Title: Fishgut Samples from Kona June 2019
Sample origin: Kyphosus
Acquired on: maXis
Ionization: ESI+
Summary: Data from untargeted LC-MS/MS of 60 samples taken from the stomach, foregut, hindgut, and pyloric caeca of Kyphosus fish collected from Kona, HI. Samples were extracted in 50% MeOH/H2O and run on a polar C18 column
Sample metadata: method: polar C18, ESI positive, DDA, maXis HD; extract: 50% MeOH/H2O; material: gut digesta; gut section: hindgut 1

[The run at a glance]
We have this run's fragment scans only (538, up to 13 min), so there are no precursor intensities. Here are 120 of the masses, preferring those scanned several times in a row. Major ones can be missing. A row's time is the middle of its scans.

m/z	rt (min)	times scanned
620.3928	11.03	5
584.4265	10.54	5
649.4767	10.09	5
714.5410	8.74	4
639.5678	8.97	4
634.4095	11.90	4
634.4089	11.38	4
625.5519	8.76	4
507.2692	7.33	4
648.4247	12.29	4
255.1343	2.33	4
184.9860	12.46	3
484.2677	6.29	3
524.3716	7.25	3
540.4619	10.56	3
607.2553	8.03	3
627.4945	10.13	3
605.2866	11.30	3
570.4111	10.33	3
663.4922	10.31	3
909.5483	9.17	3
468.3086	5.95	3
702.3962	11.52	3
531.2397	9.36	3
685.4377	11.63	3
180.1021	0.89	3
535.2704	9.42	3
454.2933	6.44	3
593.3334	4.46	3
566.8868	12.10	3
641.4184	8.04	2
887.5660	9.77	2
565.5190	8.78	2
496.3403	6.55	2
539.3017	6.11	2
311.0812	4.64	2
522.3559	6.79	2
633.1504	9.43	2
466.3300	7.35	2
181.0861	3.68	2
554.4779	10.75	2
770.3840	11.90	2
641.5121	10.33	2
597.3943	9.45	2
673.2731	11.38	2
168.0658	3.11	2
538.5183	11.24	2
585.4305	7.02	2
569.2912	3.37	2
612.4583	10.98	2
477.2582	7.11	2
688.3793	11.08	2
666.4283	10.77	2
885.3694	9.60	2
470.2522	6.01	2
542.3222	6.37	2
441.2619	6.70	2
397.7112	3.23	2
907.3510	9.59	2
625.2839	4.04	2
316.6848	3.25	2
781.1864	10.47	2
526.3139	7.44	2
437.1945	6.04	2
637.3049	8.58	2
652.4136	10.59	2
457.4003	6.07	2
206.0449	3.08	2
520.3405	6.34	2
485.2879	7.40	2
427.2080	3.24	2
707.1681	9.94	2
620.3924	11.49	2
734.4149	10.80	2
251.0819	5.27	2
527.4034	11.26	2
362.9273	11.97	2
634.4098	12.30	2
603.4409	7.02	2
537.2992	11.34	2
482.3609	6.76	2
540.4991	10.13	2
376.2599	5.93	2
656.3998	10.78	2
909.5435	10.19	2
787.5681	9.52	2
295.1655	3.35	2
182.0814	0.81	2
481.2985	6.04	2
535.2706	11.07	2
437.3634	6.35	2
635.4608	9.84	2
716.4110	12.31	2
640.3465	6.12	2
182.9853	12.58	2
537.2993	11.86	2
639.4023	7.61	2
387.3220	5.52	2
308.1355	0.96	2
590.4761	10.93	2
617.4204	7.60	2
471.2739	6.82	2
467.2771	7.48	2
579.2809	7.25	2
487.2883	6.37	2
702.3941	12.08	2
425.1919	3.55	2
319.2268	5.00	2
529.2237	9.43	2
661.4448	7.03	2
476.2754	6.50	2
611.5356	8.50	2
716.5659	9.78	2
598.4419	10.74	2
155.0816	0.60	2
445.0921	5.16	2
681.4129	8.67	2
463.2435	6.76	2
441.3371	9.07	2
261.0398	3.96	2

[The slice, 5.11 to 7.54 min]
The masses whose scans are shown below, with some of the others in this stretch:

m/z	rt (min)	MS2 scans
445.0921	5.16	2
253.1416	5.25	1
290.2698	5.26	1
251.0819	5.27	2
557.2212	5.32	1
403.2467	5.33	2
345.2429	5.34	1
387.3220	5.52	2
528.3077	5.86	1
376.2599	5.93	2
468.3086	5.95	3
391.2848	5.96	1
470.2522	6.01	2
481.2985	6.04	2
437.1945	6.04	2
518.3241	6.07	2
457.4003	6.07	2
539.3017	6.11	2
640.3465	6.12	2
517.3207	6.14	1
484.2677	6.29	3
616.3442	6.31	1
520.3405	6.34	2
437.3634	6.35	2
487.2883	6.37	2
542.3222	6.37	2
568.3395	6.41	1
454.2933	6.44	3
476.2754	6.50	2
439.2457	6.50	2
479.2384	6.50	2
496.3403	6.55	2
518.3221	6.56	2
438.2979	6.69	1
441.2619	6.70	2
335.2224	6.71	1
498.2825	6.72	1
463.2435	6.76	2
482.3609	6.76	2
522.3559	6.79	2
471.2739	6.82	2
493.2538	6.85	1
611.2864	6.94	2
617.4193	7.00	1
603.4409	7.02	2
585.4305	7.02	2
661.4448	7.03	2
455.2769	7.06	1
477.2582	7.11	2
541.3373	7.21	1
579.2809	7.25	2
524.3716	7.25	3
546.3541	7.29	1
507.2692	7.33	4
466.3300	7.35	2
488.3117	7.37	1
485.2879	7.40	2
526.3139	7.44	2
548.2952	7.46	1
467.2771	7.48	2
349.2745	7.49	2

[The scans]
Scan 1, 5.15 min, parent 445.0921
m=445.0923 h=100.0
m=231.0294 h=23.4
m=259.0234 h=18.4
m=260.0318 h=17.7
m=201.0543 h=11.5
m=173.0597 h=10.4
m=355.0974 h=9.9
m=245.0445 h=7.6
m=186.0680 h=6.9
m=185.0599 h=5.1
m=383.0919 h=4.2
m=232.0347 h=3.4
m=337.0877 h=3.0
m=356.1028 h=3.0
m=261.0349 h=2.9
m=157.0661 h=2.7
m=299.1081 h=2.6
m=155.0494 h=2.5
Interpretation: Tentative formulas, best first: C17H21N2O10S+ 0.53. Top candidate: [M+H]+ of C17H20N2O10S. Under C17H21N2O10S+: fragments: 383.0919 C16H19N2O7S+, 355.0974 C15H19N2O6S+, 337.0877 C11H17N2O10+, 231.0294 C12H7O5+, 173.0597 C11H9O2+. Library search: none.

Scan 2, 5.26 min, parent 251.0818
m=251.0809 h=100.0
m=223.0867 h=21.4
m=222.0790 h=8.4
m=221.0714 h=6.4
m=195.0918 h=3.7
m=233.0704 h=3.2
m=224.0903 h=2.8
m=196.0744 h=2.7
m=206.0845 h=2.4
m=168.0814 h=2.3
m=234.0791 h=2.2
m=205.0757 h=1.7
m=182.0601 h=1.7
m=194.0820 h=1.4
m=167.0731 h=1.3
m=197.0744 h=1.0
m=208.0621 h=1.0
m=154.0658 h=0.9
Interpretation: Ion C15H11N2O2+, likely [M+H]+ of C15H10N2O2; structure open. Confidence 0.83.
Candidates for C15H10N2O2 [M+H]+, with the chance of each:
- O=c1c(CO)cc2nccc3c4ccccc4n1c23 (21%)
- not listed (79%)
Peak assignments:
- 251.0809: precursor
- 234.0791: C15H10N2O+•
- 233.0704: C15H9N2O+ (loss of H2O)
- 223.0867: C14H11N2O+ (loss of CO)
- 222.0790: C14H10N2O+•
- 221.0714: C14H9N2O+ (loss of CH2O)
- 206.0845: C14H10N2+•
- 205.0757: C14H9N2+ (loss of CH2O2)
- 195.0918: C13H11N2+ (loss of C2O2)
- 182.0601: C12H8NO+ (loss of C3H3NO)
- 168.0814: C12H10N+ (loss of C3HNO2)
- 154.0658: C11H8N+ (loss of C4H3NO2)

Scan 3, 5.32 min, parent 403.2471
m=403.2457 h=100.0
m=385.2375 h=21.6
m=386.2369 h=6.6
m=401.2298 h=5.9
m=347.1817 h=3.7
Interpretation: Ion formula C22H36NaO5+; adduct and structure open.

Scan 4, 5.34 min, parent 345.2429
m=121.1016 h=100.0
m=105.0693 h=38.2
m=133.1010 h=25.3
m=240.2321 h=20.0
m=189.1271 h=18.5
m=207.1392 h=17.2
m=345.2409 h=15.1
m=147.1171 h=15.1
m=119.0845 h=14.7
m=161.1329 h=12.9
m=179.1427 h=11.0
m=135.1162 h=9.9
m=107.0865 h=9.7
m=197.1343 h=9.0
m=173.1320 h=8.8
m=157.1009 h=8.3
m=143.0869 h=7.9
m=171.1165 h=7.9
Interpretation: Ion formula C22H33O3+; adduct and structure open. Confidence 0.99.
Peak assignments:
- 345.2409: precursor
- 189.1271: C13H17O+
- 179.1427: C12H19O+
- 173.1320: C13H17+
- 171.1165: C13H15+
- 161.1329: C12H17+
- 157.1009: C12H13+
- 147.1171: C11H15+
- 135.1162: C10H15+
- 133.1010: C10H13+
- 121.1016: C9H13+
- 107.0865: C8H11+
- 105.0693: C8H9+

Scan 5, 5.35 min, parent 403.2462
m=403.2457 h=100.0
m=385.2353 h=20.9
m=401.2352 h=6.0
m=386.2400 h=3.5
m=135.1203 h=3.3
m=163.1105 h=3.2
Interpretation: Ion C22H36NaO5+, likely [M+Na]+ of C22H36O5; structure open. Confidence 0.92.
Candidates for C22H36O5 [M+Na]+, with the chance of each:
- Limaprost, CCCCC(C)CC(O)C=CC1C(O)CC(=O)C1CCCCC=CC(=O)O (38%)
- 16,16-dimethyl Prostaglandin E2, CCCCC(C)(C)C(O)C=CC1C(O)CC(=O)C1CC=CCCCC(=O)O (18%)
- 1a,1b-dihomo-PGE2 (LMFA03010155), CCCCCC(O)C=CC1C(O)CC(=O)C1CC=CCCCCCC(=O)O (7%)
- CCCCCC(O)C=CC1C(CC=CCCCC(=O)O)C(=O)C(C)(C)C1O (6%)
- 16,16-dimethyl-PGD2, CCCCC(C)(C)C(O)C=CC1C(=O)CC(O)C1CC=CCCCC(=O)O (4%)
- not listed (27%)
Peak assignments:
- 403.2457: precursor
- 385.2353: C22H34NaO4+ (loss of H2O)

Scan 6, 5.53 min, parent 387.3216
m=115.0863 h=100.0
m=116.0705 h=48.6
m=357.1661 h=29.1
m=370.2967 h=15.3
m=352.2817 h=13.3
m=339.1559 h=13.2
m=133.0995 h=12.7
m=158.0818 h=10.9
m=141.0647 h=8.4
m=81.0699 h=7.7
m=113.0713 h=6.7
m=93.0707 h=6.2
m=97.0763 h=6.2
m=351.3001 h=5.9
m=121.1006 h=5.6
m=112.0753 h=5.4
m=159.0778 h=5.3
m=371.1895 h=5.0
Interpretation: [M+H]+ of C21H42N2O4; a weak lead is 3-hydroxyhexadecanoyl ornithine, CCCCCCCCCCCCCC(O)CC(=O)NC(CCCN)C(=O)O or something close to it. Confidence 0.57. Class: Carboxylic acids and derivatives.
Peak assignments:
- 370.2967: C21H40NO4+ (loss of NH3)
- 351.3001: C21H39N2O2+ (loss of 2 H2O)
- 158.0818: C7H12NO3+
- 121.1006: C9H13+
- 116.0705: C5H10NO2+
- 115.0863: C5H11N2O+
- 113.0713: C5H9N2O+
- 112.0753: C6H10NO+
- 97.0763: C5H9N2+
- 93.0707: C7H9+
- 81.0699: C6H9+

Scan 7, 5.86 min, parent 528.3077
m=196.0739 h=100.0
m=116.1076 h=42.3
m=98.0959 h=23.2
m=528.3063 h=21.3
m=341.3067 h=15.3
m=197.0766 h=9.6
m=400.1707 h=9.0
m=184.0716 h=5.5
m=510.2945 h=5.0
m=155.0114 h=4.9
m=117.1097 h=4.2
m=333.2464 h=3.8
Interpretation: Fragments with one fitting formula: 116.1076 C6H14NO+, 98.0959 C6H12N+. No formula scored well. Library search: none.

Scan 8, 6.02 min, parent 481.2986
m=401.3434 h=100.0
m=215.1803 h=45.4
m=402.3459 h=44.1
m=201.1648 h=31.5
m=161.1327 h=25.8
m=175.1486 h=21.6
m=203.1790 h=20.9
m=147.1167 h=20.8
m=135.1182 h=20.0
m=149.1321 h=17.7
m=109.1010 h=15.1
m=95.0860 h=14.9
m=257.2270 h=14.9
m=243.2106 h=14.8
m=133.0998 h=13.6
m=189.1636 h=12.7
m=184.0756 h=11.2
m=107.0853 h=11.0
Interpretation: Ion C27H45O5S+, likely [M+H-2H2O]+ of C27H48O7S; structure open. Confidence 0.82. Class: Steroids and steroid derivatives.
Peak assignments:
- 257.2270: C19H29+
- 243.2106: C18H27+
- 215.1803: C16H23+
- 203.1790: C15H23+
- 201.1648: C15H21+
- 189.1636: C14H21+
- 175.1486: C13H19+
- 161.1327: C12H17+
- 149.1321: C11H17+
- 147.1167: C11H15+
- 109.1010: C8H13+
- 107.0853: C8H11+
- 95.0860: C7H11+

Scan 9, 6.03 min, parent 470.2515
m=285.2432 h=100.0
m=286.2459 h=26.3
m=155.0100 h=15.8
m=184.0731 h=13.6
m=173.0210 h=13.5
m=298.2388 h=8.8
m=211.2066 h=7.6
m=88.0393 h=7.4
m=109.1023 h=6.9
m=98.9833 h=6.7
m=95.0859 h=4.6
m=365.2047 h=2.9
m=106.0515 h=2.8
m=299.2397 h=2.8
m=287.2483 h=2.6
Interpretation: Likely the lipid LPS 14:0 (C20H40NO9P, [M+H]+). Confidence 0.73.
Peak assignments:
- 298.2388: C17H32NO3+
- 285.2432: C17H33O3+
- 211.2066: C14H27O+
- 184.0731: C5H15NO4P+
- 173.0210: C3H10O6P+
- 155.0100: C3H8O5P+
- 98.9833: H4O4P+
- 95.0859: C7H11+
- 88.0393: C3H6NO2+

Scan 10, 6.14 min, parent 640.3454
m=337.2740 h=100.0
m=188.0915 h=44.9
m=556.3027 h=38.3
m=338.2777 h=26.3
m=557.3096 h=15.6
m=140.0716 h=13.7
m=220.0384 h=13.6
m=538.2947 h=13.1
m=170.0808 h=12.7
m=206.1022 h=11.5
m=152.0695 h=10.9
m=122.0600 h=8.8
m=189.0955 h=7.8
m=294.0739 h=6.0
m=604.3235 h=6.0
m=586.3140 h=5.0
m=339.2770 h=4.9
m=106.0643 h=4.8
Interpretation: Ion C29H55NO12P+, likely [M+H]+ of C29H54NO12P; structure open. Confidence 0.98. Class: Glycerophospholipids.
Candidates for C29H54NO12P [M+H]+, with the chance of each:
- CCCCCC=CCC=CCCCCCCCC(=O)OCC(O)COP(=O)(O)OCCNCC1(O)OCC(O)C(O)C1O (44%)
- CCCCCC=CCC=CCCCCCCCC(=O)OC(CO)COP(=O)(O)OCCNCC1(O)OCC(O)C(O)C1O (27%)
- Hexosyl LPE 18:2, CCCCCC=CCC=CCCCCCCCC(=O)OC(CO)COP(=O)(O)OCCNC1OC(CO)C(O)C(O)C1O (6%)
- not listed (23%)
Peak assignments:
- 604.3235: C29H51NO10P+ (loss of 2 H2O)
- 586.3140: C29H49NO9P+ (loss of 3 H2O)
- 557.3096: C25H50O11P+ (loss of C4H5NO)
- 556.3027: C28H47NO8P+
- 538.2947: C28H45NO7P+
- 337.2740: C21H37O3+
- 294.0739: C10H17NO7P+
- 206.1022: C8H16NO5+
- 188.0915: C8H14NO4+
- 170.0808: C8H12NO3+
- 140.0716: C7H10NO2+
- 122.0600: C7H8NO+
- 106.0643: C7H8N+

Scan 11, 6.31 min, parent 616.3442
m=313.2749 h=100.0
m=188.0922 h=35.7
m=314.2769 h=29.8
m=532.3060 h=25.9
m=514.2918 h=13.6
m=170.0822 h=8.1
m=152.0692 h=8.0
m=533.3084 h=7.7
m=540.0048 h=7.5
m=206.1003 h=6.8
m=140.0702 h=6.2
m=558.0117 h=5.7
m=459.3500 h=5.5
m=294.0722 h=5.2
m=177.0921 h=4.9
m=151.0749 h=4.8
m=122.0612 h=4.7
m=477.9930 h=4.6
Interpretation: Ion C27H55NO12P+, likely [M+H]+ of C27H54NO12P; structure open. Confidence 0.90. Class: Glycerophospholipids.
Candidates for C27H54NO12P [M+H]+, with the chance of each:
- CCCCCCCCCCCCCCCC(=O)OCC(O)COP(=O)(O)OCCNCC1(O)OCC(O)C(O)C1O (41%)
- CCCCCCCCCCCCCCCC(=O)OC(CO)COP(=O)(O)OCCNCC1(O)OCC(O)C(O)C1O (13%)
- not listed (46%)
Peak assignments:
- 514.2918: C26H45NO7P+
- 313.2749: C19H37O3+
- 188.0922: C8H14NO4+
- 170.0822: C8H12NO3+
- 151.0749: C9H11O2+
- 140.0702: C7H10NO2+

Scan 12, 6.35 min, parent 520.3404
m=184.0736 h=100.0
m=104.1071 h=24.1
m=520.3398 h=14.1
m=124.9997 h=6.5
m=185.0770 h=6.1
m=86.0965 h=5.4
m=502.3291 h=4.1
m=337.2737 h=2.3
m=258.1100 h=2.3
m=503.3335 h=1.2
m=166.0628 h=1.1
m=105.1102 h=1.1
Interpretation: lysophosphatidylcholine; LPC 18:2; C26H50NO7P; [M+H]+.
Peak assignments:
- 520.3398: precursor
- 502.3291: C26H49NO6P+ (loss of H2O)
- 184.0736: C5H15NO4P+
- 124.9997: C2H6O4P+
- 104.1071: C5H14NO+
- 86.0965: C5H12N+

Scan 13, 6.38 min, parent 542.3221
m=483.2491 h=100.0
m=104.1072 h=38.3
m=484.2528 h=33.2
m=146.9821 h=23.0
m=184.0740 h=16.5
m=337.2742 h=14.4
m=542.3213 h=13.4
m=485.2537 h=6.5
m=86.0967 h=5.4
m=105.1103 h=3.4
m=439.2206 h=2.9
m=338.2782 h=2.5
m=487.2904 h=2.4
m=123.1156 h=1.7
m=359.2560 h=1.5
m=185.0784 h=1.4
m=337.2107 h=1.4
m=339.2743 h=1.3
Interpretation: Elutes with scan 12, and together they fit one molecule, C26H50NO7P, as [M+H]+ there and [M+Na]+ here. The ion is then C26H50NNaO7P+.
Peak assignments:
- 542.3213: precursor
- 483.2491: C23H41NaO7P+ (loss of C3H9N)
- 337.2742: C21H37O3+
- 146.9821: C2H5NaO4P+
- 104.1072: C5H14NO+
- 86.0967: C5H12N+

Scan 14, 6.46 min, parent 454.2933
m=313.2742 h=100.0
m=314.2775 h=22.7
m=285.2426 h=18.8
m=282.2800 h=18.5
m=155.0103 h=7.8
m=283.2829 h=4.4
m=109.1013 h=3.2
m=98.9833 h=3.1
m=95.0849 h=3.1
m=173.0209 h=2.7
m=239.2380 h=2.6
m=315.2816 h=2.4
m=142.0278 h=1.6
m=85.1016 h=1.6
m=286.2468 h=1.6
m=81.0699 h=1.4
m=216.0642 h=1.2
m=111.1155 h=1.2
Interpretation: Level 3: LPE 16:0 | C21H44NO7P | [M+H]+.
Peak assignments:
- 313.2742: C19H37O3+
- 285.2426: C17H33O3+
- 282.2800: C18H36NO+
- 155.0103: C3H8O5P+

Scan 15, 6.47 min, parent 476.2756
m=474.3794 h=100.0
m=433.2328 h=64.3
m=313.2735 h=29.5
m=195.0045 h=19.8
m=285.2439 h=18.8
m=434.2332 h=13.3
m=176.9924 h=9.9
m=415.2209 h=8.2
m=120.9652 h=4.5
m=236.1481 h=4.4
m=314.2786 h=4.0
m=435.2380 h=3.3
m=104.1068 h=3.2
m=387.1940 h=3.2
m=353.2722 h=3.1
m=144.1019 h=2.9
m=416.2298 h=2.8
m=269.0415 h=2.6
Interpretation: Comes out with scan 14, and together they fit one molecule, C21H44NO7P, as [M+H]+ there and [M+Na]+ here. The ion is then C21H44NNaO7P+.

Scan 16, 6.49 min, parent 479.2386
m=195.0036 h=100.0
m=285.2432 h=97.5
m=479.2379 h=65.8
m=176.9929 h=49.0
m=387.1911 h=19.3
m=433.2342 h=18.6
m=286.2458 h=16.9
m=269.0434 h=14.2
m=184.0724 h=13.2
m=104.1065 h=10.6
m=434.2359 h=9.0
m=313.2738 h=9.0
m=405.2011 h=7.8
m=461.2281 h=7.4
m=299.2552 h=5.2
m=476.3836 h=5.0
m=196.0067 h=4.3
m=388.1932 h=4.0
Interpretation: Tentatively the lipid LPG 14:0 (C20H41O9P, [M+Na]+). Confidence 0.50.
Peak assignments:
- 479.2379: precursor
- 461.2281: C20H39NaO8P+ (loss of H2O)
- 433.2342: C19H39NaO7P+ (loss of CH2O2)
- 405.2011: C17H35NaO7P+ (loss of C3H6O2)
- 387.1911: C17H33NaO6P+ (loss of C3H8O3)
- 313.2738: C19H37O3+
- 285.2432: C17H33O3+
- 195.0036: C3H9NaO6P+
- 176.9929: C3H7NaO5P+

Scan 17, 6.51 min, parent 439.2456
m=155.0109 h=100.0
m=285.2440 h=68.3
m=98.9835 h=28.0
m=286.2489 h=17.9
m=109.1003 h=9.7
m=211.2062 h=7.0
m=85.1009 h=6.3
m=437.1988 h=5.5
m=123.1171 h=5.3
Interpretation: Ion formula C20H40O8P+; adduct and structure open. Confidence 0.97. Class: Glycerophospholipids.
Peak assignments:
- 211.2062: C14H27O+
- 155.0109: C3H8O5P+
- 123.1171: C9H15+
- 109.1003: C8H13+
- 98.9835: H4O4P+
- 85.1009: C6H13+

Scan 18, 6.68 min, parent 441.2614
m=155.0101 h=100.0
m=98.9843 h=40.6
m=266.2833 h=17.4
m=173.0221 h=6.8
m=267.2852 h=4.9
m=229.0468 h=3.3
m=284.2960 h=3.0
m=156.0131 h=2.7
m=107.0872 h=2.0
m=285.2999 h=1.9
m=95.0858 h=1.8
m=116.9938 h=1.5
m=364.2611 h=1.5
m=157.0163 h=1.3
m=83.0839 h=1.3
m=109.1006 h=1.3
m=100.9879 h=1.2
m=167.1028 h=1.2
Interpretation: Tentatively the lipid LPG O-14:1 (C20H41O8P, [M+H]+). Confidence 0.55.
Peak assignments:
- 155.0101: C3H8O5P+
- 98.9843: H4O4P+

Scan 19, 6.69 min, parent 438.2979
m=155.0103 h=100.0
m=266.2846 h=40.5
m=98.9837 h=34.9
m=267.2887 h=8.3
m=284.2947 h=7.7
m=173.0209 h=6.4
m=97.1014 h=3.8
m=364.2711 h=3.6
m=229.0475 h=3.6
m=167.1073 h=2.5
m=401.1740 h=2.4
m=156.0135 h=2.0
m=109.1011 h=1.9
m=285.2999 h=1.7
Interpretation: Tentatively the lipid LPE O-16:1 (C21H44NO6P, [M+H]+). Confidence 0.61.
Peak assignments:
- 284.2947: C18H38NO+
- 266.2846: C18H36N+
- 173.0209: C3H10O6P+
- 155.0103: C3H8O5P+
- 98.9837: H4O4P+

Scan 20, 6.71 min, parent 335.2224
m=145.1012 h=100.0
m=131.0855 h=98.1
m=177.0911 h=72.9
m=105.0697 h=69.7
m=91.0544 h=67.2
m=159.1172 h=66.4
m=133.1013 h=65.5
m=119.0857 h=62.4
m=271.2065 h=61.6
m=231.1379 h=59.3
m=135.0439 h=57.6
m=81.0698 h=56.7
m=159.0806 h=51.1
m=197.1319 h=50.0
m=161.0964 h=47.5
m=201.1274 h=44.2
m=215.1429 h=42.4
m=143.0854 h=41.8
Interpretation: Ion formula C20H31O4+; adduct and structure open. Confidence 1.00.
Peak assignments:
- 271.2065: C19H27O+ (loss of CH2O2 + H2O)
- 231.1379: C15H19O2+
- 215.1429: C15H19O+
- 201.1274: C14H17O+
- 177.0911: C11H13O2+
- 161.0964: C11H13O+
- 159.1172: C12H15+
- 159.0806: C11H11O+
- 145.1012: C11H13+
- 143.0854: C11H11+
- 135.0439: C8H7O2+
- 133.1013: C10H13+
- 131.0855: C10H11+
- 119.0857: C9H11+
- 105.0697: C8H9+
- 91.0544: C7H7+
- 81.0698: C6H9+

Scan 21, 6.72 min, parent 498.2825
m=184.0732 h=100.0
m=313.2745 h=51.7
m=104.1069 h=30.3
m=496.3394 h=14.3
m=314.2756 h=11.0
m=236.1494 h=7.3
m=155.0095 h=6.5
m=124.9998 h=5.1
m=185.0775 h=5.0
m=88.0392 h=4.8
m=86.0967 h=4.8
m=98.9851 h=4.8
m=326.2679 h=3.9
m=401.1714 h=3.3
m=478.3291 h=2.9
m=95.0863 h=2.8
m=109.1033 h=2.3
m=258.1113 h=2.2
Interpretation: Tentatively the lipid LPS 16:0 (C22H44NO9P, [M+H]+). Confidence 0.66.
Peak assignments:
- 313.2745: C19H37O3+
- 236.1494: C10H22NO5+
- 184.0732: C5H15NO4P+
- 155.0095: C3H8O5P+
- 124.9998: C2H6O4P+
- 104.1069: C5H14NO+
- 98.9851: H4O4P+
- 88.0392: C3H6NO2+
- 86.0967: C5H12N+

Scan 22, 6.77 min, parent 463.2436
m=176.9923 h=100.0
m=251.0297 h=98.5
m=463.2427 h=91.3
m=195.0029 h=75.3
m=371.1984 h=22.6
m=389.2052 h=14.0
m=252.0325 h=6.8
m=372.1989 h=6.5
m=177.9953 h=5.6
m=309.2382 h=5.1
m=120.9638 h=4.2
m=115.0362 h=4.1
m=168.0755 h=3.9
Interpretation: Elutes with scan 18, and together they fit one molecule, C20H41O8P, as [M+H]+ there and [M+Na]+ here. Tentatively the lipid LPG O-14:1 (C20H41O8P, [M+Na]+). Confidence 0.62.
Peak assignments:
- 463.2427: precursor
- 389.2052: C17H35NaO6P+ (loss of C3H6O2)
- 371.1984: C19H32O5P+
- 251.0297: C6H13NaO7P+
- 195.0029: C3H9NaO6P+
- 176.9923: C3H7NaO5P+
- 115.0362: C3H8NaO3+

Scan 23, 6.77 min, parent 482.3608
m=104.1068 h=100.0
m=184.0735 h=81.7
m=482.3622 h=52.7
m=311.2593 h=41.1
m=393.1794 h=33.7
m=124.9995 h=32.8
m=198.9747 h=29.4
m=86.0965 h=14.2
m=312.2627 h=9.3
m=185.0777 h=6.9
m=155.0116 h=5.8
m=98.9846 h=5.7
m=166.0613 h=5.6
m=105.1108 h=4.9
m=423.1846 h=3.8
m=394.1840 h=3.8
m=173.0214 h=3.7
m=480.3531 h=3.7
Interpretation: Likely the lipid LPC O-16:0 (C24H52NO6P, [M+H]+). Confidence 0.80.
Peak assignments:
- 482.3622: precursor
- 184.0735: C5H15NO4P+
- 124.9995: C2H6O4P+
- 104.1068: C5H14NO+
- 98.9846: H4O4P+
- 86.0965: C5H12N+

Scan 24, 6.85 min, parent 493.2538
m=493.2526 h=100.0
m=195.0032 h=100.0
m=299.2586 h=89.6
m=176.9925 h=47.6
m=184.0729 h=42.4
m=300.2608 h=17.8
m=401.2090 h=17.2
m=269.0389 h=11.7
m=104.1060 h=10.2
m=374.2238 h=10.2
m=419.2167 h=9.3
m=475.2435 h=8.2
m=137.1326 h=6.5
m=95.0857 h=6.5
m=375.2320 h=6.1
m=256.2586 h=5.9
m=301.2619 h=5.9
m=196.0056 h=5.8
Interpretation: Fragments with one fitting formula: 137.1326 C10H17+, 95.0857 C7H11+. No formula scored well. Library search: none.

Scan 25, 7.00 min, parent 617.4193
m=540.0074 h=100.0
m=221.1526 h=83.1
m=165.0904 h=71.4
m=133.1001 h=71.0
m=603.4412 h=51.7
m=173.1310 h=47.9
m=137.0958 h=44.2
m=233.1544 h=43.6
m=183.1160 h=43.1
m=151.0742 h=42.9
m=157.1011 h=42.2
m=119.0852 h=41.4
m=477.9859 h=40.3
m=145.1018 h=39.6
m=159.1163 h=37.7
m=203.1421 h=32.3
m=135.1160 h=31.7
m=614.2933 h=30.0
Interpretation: Fragments with one fitting formula: 159.1163 C12H15+, 157.1011 C12H13+, 145.1018 C11H13+, 137.0958 C9H13O+, 119.0852 C9H11+. No formula scored well. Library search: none.

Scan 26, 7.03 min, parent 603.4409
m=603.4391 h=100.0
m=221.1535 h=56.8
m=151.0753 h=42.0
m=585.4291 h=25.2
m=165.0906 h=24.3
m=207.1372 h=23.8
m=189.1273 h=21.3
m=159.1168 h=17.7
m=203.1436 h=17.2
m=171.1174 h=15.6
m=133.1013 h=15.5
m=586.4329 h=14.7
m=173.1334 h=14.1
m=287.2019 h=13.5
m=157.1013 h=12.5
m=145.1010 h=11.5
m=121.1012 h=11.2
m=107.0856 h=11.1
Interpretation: Best ion formula, uncertain: C40H59O4+. Confidence 0.89. Class: Prenol lipids.
Peak assignments:
- 603.4391: precursor
- 585.4291: C40H57O3+ (loss of H2O)
- 221.1535: C14H21O2+
- 207.1372: C13H19O2+
- 203.1436: C14H19O+
- 189.1273: C13H17O+
- 173.1334: C13H17+
- 171.1174: C13H15+
- 165.0906: C10H13O2+
- 159.1168: C12H15+
- 157.1013: C12H13+
- 151.0753: C9H11O2+
- 145.1010: C11H13+
- 133.1013: C10H13+
- 121.1012: C9H13+
- 107.0856: C8H11+

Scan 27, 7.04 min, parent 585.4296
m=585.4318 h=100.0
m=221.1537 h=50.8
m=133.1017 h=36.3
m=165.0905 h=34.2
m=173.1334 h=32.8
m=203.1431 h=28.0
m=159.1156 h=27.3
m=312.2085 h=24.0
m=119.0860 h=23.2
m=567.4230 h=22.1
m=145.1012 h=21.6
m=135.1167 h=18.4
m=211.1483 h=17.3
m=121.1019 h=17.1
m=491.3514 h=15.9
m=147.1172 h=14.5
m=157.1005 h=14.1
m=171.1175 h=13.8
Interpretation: Ion C40H57O3+, likely [M+H]+ of C40H56O3; structure open. Confidence 0.85. Class: Prenol lipids.
Candidates for C40H56O3 [M+H]+, with the chance of each:
- Antheraxanthin, CC(C=CC=C(C)C=CC1=C(C)CC(O)CC1(C)C)=CC=CC=C(C)C=CC=C(C)C=CC12OC1(C)CC(O)CC2(C)C (16%)
- capsanthin, CC(C=CC=C(C)C=CC(=O)C1(C)CC(O)CC1(C)C)=CC=CC=C(C)C=CC=C(C)C=CC1=C(C)CC(O)CC1(C)C (8%)
- not listed (76%)
Peak assignments:
- 585.4318: precursor
- 491.3514: C33H47O3+ (loss of C7H10)
- 312.2085: C21H28O2+•
- 221.1537: C14H21O2+
- 211.1483: C16H19+
- 203.1431: C14H19O+
- 173.1334: C13H17+
- 171.1175: C13H15+
- 165.0905: C10H13O2+
- 157.1005: C12H13+
- 147.1172: C11H15+
- 145.1012: C11H13+
- 135.1167: C10H15+
- 133.1017: C10H13+
- 121.1019: C9H13+
- 119.0860: C9H11+

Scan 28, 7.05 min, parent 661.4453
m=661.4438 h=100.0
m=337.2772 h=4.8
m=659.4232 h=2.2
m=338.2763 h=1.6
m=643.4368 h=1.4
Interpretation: Best ion formula, uncertain: C40H62NaO6+. This scan alone may not settle the call.

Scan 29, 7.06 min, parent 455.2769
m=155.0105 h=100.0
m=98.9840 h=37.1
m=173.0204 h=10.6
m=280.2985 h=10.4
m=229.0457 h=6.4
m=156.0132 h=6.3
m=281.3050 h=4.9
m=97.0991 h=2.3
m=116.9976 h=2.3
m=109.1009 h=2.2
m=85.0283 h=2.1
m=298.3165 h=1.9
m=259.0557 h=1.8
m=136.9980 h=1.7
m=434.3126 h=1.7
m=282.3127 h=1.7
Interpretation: Tentatively the lipid LPG O-15:1 (C21H43O8P, [M+H]+). Confidence 0.64.
Peak assignments:
- 173.0204: C3H10O6P+
- 155.0105: C3H8O5P+
- 98.9840: H4O4P+

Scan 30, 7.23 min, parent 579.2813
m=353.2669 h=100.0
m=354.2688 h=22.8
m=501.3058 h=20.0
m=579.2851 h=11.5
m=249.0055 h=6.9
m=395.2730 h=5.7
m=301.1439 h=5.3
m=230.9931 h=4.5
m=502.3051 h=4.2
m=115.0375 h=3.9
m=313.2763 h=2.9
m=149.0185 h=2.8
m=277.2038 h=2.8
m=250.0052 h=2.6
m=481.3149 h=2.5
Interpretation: Likely the lipid SQMG 16:0 (C25H48O11S, [M+Na]+). Confidence 0.73.
Peak assignments:
- 579.2851: precursor
- 353.2669: C19H38NaO4+
- 249.0055: C8H9O7S+

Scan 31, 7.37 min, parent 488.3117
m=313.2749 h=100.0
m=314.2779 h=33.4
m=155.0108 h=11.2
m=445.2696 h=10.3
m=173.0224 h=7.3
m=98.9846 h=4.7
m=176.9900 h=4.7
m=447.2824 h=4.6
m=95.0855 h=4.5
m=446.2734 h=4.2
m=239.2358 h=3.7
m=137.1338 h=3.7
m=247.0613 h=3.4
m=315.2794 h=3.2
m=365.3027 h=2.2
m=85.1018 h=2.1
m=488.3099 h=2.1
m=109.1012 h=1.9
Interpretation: Tentatively the lipid LPE O-18:1 (C23H48NO6P, [M+Na]+). This scan alone may not settle the call. Confidence 0.67.
Peak assignments:
- 488.3099: precursor
- 445.2696: C21H43NaO6P+ (loss of C2H5N)
- 313.2749: C19H37O3+
- 95.0855: C7H11+

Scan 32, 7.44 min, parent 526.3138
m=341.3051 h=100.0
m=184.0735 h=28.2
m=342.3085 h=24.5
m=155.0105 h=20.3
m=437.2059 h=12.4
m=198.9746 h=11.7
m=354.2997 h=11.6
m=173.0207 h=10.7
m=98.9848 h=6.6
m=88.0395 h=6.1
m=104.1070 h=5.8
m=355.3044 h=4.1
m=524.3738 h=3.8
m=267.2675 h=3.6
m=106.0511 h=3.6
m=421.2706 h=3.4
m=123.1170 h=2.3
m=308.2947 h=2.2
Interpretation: Tentatively the lipid LPS 18:0 (C24H48NO9P, [M+H]+). Confidence 0.56.
Peak assignments:
- 354.2997: C21H40NO3+
- 341.3051: C21H41O3+
- 184.0735: C5H15NO4P+
- 173.0207: C3H10O6P+
- 155.0105: C3H8O5P+
- 104.1070: C5H14NO+
- 98.9848: H4O4P+
- 88.0395: C3H6NO2+

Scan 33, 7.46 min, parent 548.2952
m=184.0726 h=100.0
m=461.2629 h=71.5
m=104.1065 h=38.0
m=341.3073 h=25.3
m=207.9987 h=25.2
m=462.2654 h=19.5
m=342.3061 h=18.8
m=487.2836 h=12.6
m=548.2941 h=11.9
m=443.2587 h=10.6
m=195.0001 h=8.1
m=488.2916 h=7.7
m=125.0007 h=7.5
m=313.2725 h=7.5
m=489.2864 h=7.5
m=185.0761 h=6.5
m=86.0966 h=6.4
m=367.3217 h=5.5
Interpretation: Appears at about the same time as scan 32, and the two masses fit one molecule, C24H48NO9P, as [M+H]+ there and [M+Na]+ here. The ion is then C24H48NNaO9P+.
Peak assignments:
- 548.2941: precursor
- 461.2629: C21H43NaO7P+ (loss of C3H5NO2)
- 367.3217: C23H43O3+
- 207.9987: C3H8NNaO6P+
- 104.1065: C5H14NO+
- 86.0966: C5H12N+

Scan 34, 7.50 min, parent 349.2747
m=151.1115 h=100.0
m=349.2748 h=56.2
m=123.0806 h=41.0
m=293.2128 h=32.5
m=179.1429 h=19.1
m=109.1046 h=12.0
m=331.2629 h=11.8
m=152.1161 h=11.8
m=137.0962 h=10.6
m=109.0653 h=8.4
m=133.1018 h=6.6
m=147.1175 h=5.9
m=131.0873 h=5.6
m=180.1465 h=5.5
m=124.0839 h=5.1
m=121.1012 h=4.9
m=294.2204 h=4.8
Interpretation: Ion C22H37O3+, likely [M+H]+ of C22H36O3; structure open. Confidence 0.80.
Candidates for C22H36O3 [M+H]+, with the chance of each:
- CCCC=Cc1oc(CCCCCCCCCCC(=O)O)c(C)c1C (22%)
- CCCc1oc(C=CCCCCCCCCCCC(=O)O)c(C)c1C (in silico) (8%)
- 13-(5-pentylfuran-2-yl)tridec-8-enoic acid, CCCCCc1ccc(CCCCC=CCCCCCCC(=O)O)o1 (6%)
- 20-(oxiren-2-yl)icosa-17,19-dienoic acid, O=C(O)CCCCCCCCCCCCCCCC=CC=CC1=CO1 (3%)
- not listed (61%)
Peak assignments:
- 349.2748: precursor
- 331.2629: C22H35O2+ (loss of H2O)
- 179.1429: C12H19O+
- 151.1115: C10H15O+
- 147.1175: C11H15+
- 137.0962: C9H13O+
- 133.1018: C10H13+
- 123.0806: C8H11O+
- 121.1012: C9H13+
- 109.0653: C7H9O+

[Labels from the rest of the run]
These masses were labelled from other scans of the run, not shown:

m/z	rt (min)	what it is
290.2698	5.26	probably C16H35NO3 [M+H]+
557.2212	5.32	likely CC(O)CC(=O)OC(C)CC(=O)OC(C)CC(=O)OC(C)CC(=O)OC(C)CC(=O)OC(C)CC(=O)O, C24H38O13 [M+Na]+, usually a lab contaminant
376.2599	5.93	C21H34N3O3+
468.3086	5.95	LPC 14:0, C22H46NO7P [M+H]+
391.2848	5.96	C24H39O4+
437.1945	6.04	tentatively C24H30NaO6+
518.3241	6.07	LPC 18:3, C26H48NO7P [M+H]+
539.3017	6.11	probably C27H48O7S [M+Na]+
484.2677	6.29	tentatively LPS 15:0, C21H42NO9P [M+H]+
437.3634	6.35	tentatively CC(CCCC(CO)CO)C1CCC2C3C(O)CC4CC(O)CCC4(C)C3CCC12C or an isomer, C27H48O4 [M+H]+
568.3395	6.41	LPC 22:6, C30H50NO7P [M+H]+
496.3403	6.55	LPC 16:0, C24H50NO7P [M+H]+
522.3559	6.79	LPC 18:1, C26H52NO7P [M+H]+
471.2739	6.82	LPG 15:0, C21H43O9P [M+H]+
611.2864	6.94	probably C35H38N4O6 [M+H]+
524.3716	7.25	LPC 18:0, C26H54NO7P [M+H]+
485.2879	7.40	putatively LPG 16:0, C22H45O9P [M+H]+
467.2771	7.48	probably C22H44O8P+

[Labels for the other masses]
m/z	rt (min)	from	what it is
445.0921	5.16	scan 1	unknown
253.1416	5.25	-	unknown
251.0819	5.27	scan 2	probably C15H10N2O2 [M+H]+
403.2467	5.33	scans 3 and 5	probably C22H36O5 [M+Na]+
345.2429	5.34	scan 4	C22H33O3+
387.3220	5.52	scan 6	tentatively 3-hydroxyhexadecanoyl ornithine or an isomer, C21H42N2O4 [M+H]+
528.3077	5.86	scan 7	unknown
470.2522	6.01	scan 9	likely LPS 14:0, C20H40NO9P [M+H]+
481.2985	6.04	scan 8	probably C27H48O7S [M+H-2H2O]+
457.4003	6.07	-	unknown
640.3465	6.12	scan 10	probably C29H54NO12P [M+H]+
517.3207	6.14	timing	probably [M+H]+ of the molecule that gives 539.3017 (C27H48O7S)
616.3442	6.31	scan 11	probably C27H54NO12P [M+H]+
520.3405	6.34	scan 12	LPC 18:2, C26H50NO7P [M+H]+
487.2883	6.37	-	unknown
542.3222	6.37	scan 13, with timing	probably [M+Na]+ of the molecule that gives 520.3405 (LPC 18:2)
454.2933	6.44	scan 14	LPE 16:0, C21H44NO7P [M+H]+
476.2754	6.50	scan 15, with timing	probably [M+Na]+ of the molecule that gives 454.2933 (LPE 16:0)
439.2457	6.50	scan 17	C20H40O8P+
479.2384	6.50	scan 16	tentatively LPG 14:0, C20H41O9P [M+Na]+
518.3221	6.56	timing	probably [M+Na]+ of the molecule that gives 496.3403 (LPC 16:0)
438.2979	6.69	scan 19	tentatively LPE O-16:1, C21H44NO6P [M+H]+
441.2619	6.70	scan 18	tentatively LPG O-14:1, C20H41O8P [M+H]+
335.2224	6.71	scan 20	C20H31O4+
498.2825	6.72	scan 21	tentatively LPS 16:0, C22H44NO9P [M+H]+
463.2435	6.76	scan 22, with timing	probably [M+Na]+ of the molecule that gives 441.2619 (tentatively LPG O-14:1)
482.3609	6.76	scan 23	likely LPC O-16:0, C24H52NO6P [M+H]+
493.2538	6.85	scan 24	unknown
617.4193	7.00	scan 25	unknown
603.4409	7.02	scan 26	tentatively C40H59O4+
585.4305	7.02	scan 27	probably C40H56O3 [M+H]+
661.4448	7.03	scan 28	tentatively C40H62NaO6+
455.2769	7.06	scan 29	tentatively LPG O-15:1, C21H43O8P [M+H]+
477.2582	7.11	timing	probably [M+Na]+ of the molecule that gives 455.2769 (tentatively LPG O-15:1)
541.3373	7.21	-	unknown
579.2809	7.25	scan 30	likely SQMG 16:0, C25H48O11S [M+Na]+
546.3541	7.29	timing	probably [M+Na]+ of the molecule that gives 524.3716 (LPC 18:0)
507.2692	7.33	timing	probably [M+Na]+ of the molecule that gives 485.2879 (putatively LPG 16:0)
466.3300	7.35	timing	probably [M+H]+ of the molecule that gives 488.3117 (tentatively LPE O-18:1)
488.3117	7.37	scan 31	tentatively LPE O-18:1, C23H48NO6P [M+Na]+
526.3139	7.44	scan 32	tentatively LPS 18:0, C24H48NO9P [M+H]+
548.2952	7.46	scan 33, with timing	probably [M+Na]+ of the molecule that gives 526.3139 (tentatively LPS 18:0)
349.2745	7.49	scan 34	probably C22H36O3 [M+H]+

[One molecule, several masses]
- At 6.11 min, 2 masses probably come from one molecule, C27H48O7S: 539.3017 [M+Na]+ and 517.3207 [M+H]+.
- At 6.34 min, 2 masses probably come from one molecule, LPC 18:2 (C26H50NO7P): 520.3405 [M+H]+ and 542.3222 [M+Na]+.
- At 6.44 min, 2 masses probably come from one molecule, LPE 16:0 (C21H44NO7P): 454.2933 [M+H]+ and 476.2754 [M+Na]+.
- At 6.55 min, 2 masses probably come from one molecule, LPC 16:0 (C24H50NO7P): 496.3403 [M+H]+ and 518.3221 [M+Na]+.
- At 6.70 min, 2 masses probably come from one molecule, tentatively LPG O-14:1 (C20H41O8P): 441.2619 [M+H]+ and 463.2435 [M+Na]+.
- At 7.06 min, 2 masses probably come from one molecule, tentatively LPG O-15:1 (C21H43O8P): 455.2769 [M+H]+ and 477.2582 [M+Na]+.
- At 7.25 min, 2 masses probably come from one molecule, LPC 18:0 (C26H54NO7P): 524.3716 [M+H]+ and 546.3541 [M+Na]+.
- At 7.37 min, 2 masses probably come from one molecule, tentatively LPE O-18:1 (C23H48NO6P): 488.3117 [M+Na]+ and 466.3300 [M+H]+.
- At 7.40 min, 2 masses probably come from one molecule, putatively LPG 16:0 (C22H45O9P): 485.2879 [M+H]+ and 507.2692 [M+Na]+.
- At 7.44 min, 2 masses probably come from one molecule, tentatively LPS 18:0 (C24H48NO9P): 526.3139 [M+H]+ and 548.2952 [M+Na]+.